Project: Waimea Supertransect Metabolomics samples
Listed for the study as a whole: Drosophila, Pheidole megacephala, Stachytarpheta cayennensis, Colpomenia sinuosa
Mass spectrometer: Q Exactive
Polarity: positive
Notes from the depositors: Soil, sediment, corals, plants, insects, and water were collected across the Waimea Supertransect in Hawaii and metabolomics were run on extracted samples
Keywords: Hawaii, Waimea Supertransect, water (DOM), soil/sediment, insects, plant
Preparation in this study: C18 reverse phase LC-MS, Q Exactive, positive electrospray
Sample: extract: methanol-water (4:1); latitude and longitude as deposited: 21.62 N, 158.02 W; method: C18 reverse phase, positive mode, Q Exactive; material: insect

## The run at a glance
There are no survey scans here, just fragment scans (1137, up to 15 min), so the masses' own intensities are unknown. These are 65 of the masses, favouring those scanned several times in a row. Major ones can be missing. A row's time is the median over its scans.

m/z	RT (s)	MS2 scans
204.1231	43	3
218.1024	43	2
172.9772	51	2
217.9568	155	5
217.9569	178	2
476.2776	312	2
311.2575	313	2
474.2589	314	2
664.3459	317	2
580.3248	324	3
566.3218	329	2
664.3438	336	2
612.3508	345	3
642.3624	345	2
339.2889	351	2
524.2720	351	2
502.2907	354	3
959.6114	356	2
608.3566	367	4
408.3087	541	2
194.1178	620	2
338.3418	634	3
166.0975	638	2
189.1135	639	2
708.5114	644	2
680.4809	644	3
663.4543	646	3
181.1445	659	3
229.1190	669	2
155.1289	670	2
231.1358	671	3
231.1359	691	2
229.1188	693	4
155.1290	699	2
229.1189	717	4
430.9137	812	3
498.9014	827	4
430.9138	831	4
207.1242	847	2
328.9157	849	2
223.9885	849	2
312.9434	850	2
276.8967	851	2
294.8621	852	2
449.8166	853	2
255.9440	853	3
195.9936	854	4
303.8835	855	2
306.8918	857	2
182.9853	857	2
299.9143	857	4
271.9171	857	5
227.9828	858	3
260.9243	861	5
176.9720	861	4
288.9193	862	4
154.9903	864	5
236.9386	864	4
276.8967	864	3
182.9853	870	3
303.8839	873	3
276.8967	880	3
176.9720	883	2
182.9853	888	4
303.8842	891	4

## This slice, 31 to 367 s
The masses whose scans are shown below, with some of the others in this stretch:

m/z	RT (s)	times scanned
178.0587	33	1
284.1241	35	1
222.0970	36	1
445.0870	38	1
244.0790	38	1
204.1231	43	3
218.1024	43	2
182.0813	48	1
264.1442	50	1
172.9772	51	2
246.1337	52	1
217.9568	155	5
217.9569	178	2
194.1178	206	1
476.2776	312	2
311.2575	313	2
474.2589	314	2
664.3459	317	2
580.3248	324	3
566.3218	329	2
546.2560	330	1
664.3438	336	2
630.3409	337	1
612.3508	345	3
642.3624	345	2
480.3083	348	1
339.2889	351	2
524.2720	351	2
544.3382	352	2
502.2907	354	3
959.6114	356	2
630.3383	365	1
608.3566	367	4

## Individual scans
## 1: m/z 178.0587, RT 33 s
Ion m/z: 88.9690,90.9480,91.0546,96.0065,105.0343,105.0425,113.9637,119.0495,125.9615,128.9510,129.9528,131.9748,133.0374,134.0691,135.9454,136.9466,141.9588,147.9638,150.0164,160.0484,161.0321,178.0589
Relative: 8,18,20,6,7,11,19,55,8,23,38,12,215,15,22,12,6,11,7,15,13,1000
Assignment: Likely formula C6H9N3O2 ([M+Na]+, ion C6H9N3NaO2+).
Assigned peaks: 105.0425 C4H6N2Na+ loss of C2H3NO2 | 133.0374 C5H6N2NaO+ loss of CH3NO | 134.0691 C5H9N3Na+ loss of CO2 | 160.0484 C6H7N3NaO+ loss of H2O | 161.0321 C6H6N2NaO2+ loss of NH3 | 178.0589 C6H9N3NaO2+ precursor
Chance of each structure for C6H9N3O2 [M+Na]+: histidine, NC(Cc1c[nH]cn1)C(=O)O, p=0.34 | other, p=0.66

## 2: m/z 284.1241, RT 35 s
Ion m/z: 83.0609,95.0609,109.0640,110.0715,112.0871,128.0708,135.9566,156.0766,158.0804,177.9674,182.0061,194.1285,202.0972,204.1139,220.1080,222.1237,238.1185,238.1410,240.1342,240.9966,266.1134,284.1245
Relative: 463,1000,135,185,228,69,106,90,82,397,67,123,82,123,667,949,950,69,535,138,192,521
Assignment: Likely formula C12H17N3O5 ([M+H]+, ion C12H18N3O5+).
Assigned peaks: 83.0609 C4H7N2+ | 95.0609 C5H7N2+ | 109.0640 C5H7N3+• | 110.0715 C5H8N3+ | 112.0871 C5H10N3+ | 128.0708 C6H10NO2+ | 156.0766 C6H10N3O2+ | 204.1139 C11H14N3O+ loss of CH4O4 | 220.1080 C11H14N3O2+ loss of CH2O2 + H2O | 222.1237 C11H16N3O2+ loss of CH2O3 | 284.1245 C12H18N3O5+ precursor

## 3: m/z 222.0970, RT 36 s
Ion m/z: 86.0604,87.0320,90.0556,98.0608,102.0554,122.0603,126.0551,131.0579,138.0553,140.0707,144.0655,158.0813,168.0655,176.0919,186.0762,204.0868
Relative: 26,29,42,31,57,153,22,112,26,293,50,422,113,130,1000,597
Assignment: Likely formula C8H15NO6 ([M+H]+, ion C8H16NO6+).
Assigned peaks: 90.0556 C3H8NO2+ | 102.0554 C4H8NO2+ | 122.0603 C7H8NO+ | 140.0707 C7H10NO2+ | 144.0655 C6H10NO3+ loss of C2H6O3 | 158.0813 C7H12NO3+ loss of CH2O2 + H2O | 168.0655 C8H10NO3+ loss of 3 H2O | 176.0919 C7H14NO4+ loss of CH2O2 | 186.0762 C8H12NO4+ loss of 2 H2O | 204.0868 C8H14NO5+ loss of H2O

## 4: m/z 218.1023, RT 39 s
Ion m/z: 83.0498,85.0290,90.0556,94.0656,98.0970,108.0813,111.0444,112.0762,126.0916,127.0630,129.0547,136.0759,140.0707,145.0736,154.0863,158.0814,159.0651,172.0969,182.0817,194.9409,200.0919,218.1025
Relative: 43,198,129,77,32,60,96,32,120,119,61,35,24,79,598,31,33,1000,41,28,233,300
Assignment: Likely formula C9H15NO5 ([M+H]+, ion C9H16NO5+). Class: Carboxylic acids and derivatives.
Assigned peaks: 83.0498 C5H7O+ | 85.0290 C4H5O2+ | 90.0556 C3H8NO2+ | 94.0656 C6H8N+ | 108.0813 C7H10N+ | 111.0444 C6H7O2+ | 126.0916 C7H12NO+ loss of C2H4O4 | 129.0547 C6H9O3+ loss of C3H7NO2 | 154.0863 C8H12NO2+ loss of CH2O2 + H2O | 172.0969 C8H14NO3+ loss of CH2O2 | 182.0817 C9H12NO3+ loss of 2 H2O | 200.0919 C9H14NO4+ loss of H2O | 218.1025 C9H16NO5+ precursor
Chance of each structure for C9H15NO5 [M+H]+: CC(=O)C(CCC(=O)O)NC(C)C(=O)O (in silico), p=0.19 | other, p=0.81

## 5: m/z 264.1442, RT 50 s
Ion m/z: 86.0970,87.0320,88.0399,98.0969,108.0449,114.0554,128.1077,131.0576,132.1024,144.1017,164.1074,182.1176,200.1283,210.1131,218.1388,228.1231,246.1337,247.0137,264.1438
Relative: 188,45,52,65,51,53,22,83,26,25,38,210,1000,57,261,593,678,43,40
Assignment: Likely formula C11H21NO6 ([M+H]+, ion C11H22NO6+). Class: Carboxylic acids and derivatives.
Assigned peaks: 86.0970 C5H12N+ | 88.0399 C3H6NO2+ | 98.0969 C6H12N+ | 108.0449 C6H6NO+ | 114.0554 C5H8NO2+ | 182.1176 C10H16NO2+ | 200.1283 C10H18NO3+ loss of CH2O2 + H2O | 210.1131 C11H16NO3+ loss of 3 H2O | 218.1388 C10H20NO4+ loss of CH2O2 | 228.1231 C11H18NO4+ loss of 2 H2O | 246.1337 C11H20NO5+ loss of H2O | 264.1438 C11H22NO6+ precursor
Chance of each structure for C11H21NO6 [M+H]+: CC(C)CC(NCC(=O)C(O)C(O)CO)C(=O)O, p=0.19 | CC(C)CC(NCC1(O)OCC(O)C1O)C(=O)O (in silico), p=0.06 | other, p=0.75

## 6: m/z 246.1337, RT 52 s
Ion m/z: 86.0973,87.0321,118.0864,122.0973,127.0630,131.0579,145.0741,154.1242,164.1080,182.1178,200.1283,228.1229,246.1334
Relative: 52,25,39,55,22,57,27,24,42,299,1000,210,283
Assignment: Elutes with scan 5, and the two masses fit one molecule, C11H21NO6, as [M+H]+ there and [M+H-H2O]+ here. The ion is then C11H20NO5+.
Assigned peaks: 86.0973 C5H12N+ | 122.0973 C8H12N+ | 164.1080 C10H14NO+ | 182.1178 C10H16NO2+ loss of CH2O2 + H2O | 200.1283 C10H18NO3+ loss of CH2O2 | 246.1334 C11H20NO5+ precursor

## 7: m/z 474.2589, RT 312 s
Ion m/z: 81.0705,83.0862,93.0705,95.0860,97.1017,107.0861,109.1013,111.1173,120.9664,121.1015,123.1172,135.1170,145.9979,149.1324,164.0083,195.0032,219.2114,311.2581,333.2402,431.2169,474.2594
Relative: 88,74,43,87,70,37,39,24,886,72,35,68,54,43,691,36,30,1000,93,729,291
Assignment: Likely formula C21H42NO7P ([M+Na]+, ion C21H42NNaO7P+). Class: Glycerophospholipids.
Assigned peaks: 81.0705 C6H9+ | 83.0862 C6H11+ | 93.0705 C7H9+ | 95.0860 C7H11+ | 97.1017 C7H13+ | 121.1015 C9H13+ | 135.1170 C10H15+ | 145.9979 C2H6NNaO3P+ | 149.1324 C11H17+ | 164.0083 C2H8NNaO4P+ | 311.2581 C17H36NaO3+ | 333.2402 C19H34NaO3+ | 474.2594 C21H42NNaO7P+ precursor

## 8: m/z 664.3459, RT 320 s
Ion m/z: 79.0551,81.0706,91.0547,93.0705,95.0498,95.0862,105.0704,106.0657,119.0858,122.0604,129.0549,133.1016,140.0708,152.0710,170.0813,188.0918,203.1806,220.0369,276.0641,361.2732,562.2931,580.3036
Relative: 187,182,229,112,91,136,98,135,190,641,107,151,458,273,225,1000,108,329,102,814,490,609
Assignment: Likely formula C31H54NO12P ([M+H]+, ion C31H55NO12P+).
Assigned peaks: 79.0551 C6H7+ | 81.0706 C6H9+ | 91.0547 C7H7+ | 93.0705 C7H9+ | 95.0498 C6H7O+ | 95.0862 C7H11+ | 105.0704 C8H9+ | 106.0657 C7H8N+ | 119.0858 C9H11+ | 122.0604 C7H8NO+ | 129.0549 C6H9O3+ | 133.1016 C10H13+ | 140.0708 C7H10NO2+ | 152.0710 C8H10NO2+ | 170.0813 C8H12NO3+ | 188.0918 C8H14NO4+ | 203.1806 C15H23+ | 220.0369 C7H11NO5P+ | 276.0641 C10H15NO6P+ | 562.2931 C27H47O10P+• | 580.3036 C27H49O11P+•
Chance of each structure for C31H54NO12P [M+H]+: CCCCCC=CCC=CCC=CCC=CCCCC(=O)OC(CO)COP(=O)(O)OCCNCC1(O)OCC(O)C(O)C1O (in silico), p=0.14 | CCCCCC=CCC=CCC=CCC=CCCCC(=O)OCC(O)COP(=O)(O)OCCNCC1(O)OCC(O)C(O)C1O (in silico), p=0.08 | other, p=0.78

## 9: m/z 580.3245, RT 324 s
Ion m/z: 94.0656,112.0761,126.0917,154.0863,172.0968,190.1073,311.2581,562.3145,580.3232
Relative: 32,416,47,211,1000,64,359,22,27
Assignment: Composition C27H51NO10P+; not identified further. Class: Glycerophospholipids.
Assigned peaks: 112.0761 C6H10NO+ | 126.0917 C7H12NO+ | 154.0863 C8H12NO2+ | 172.0968 C8H14NO3+ | 190.1073 C8H16NO4+ | 580.3232 C27H51NO10P+ precursor

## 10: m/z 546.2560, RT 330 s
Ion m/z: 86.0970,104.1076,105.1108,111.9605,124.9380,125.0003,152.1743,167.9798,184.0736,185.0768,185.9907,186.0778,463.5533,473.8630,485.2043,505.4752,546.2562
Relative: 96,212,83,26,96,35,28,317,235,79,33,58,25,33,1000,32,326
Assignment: Low-mass fragments fit 104.1076 C5H14NO+, 86.0970 C5H12N+. Commonly read as 104.1076 (choline), though other structures fit.

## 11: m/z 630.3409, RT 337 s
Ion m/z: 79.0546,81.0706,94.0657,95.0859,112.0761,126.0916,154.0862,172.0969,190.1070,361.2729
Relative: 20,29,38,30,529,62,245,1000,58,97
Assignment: Low-mass fragments fit 126.0916 C7H12NO+, 112.0761 C6H10NO+.

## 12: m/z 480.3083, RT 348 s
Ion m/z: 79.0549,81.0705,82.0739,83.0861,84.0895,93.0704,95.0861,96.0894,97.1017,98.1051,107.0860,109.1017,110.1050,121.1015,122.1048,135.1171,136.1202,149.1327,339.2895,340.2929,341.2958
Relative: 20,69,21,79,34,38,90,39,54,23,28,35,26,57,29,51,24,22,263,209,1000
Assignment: Composition C23H47NO7P+; not identified further.

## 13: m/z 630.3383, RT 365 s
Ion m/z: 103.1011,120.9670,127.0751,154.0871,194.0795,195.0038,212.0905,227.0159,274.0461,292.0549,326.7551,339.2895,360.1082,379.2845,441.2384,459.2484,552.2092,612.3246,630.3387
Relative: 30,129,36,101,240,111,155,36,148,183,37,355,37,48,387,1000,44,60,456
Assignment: Ion formula probably C29H54NNaO10P+.
Assigned peaks: 154.0871 C8H12NO2+ | 194.0795 C8H13NNaO3+ | 195.0038 C3H9NaO6P+ | 212.0905 C8H15NNaO4+ | 274.0461 C8H14NNaO6P+ | 339.2895 C19H40NaO3+ | 379.2845 C21H40NaO4+ | 441.2384 C21H39NaO6P+ | 630.3387 C29H54NNaO10P+ precursor
Chance of each structure for C29H54NO10P [M+Na]+: CCCCCCCCC=CCCCCCCCC(=O)OCC(O)COP(=O)(O)OCC(NC(=O)CCCC)C(=O)O, p=0.09 | CCCCCCCC=CCCCCCCCC(=O)OCC(O)COP(=O)(O)OCC(NC(=O)CCCCC)C(=O)O, p=0.03 | other, p=0.88

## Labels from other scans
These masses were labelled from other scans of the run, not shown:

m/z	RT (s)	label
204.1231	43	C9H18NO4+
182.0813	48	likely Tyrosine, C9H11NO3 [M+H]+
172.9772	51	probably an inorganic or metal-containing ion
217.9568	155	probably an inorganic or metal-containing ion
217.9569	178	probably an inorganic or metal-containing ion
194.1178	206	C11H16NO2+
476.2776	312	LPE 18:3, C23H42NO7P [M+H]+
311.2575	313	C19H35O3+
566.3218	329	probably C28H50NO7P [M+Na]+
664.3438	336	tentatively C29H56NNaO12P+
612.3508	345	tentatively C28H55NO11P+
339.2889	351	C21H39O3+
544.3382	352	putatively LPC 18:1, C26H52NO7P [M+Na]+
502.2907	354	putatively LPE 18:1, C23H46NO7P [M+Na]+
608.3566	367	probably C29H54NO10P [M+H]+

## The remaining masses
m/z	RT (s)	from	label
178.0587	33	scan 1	probably C6H9N3O2 [M+Na]+
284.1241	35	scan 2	probably C12H17N3O5 [M+H]+
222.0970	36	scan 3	probably C8H15NO6 [M+H]+
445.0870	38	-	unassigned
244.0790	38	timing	probably [M+Na]+ of the molecule that gives 222.0970 (C8H15NO6)
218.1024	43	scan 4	probably C9H15NO5 [M+H]+
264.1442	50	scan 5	probably C11H21NO6 [M+H]+
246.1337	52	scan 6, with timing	probably [M+H-H2O]+ of the molecule that gives 264.1442 (C11H21NO6)
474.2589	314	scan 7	probably C21H42NO7P [M+Na]+
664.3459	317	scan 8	probably C31H54NO12P [M+H]+
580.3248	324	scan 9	C27H51NO10P+
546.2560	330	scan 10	unassigned
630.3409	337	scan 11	unassigned
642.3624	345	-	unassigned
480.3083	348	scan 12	probably C23H47NO7P+
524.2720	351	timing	probably [M+2Na-H]+ of the molecule that gives 502.2907 (putatively LPE 18:1)
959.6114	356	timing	probably [2M+H]+ of the molecule that gives 502.2907 (putatively LPE 18:1)
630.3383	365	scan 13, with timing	probably [M+Na]+ of the molecule that gives 608.3566 (C29H54NO10P)

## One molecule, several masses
- At 36 s, 2 masses probably come from one molecule, C8H15NO6: 222.0970 [M+H]+ and 244.0790 [M+Na]+.
- At 50 s, 2 masses probably come from one molecule, C11H21NO6: 264.1442 [M+H]+ and 246.1337 [M+H-H2O]+.
- At 354 s, 3 masses probably come from one molecule, putatively LPE 18:1 (C23H46NO7P): 502.2907 [M+Na]+, 524.2720 [M+2Na-H]+ and 959.6114 [2M+H]+.
- At 367 s, 2 masses probably come from one molecule, C29H54NO10P: 608.3566 [M+H]+ and 630.3383 [M+Na]+.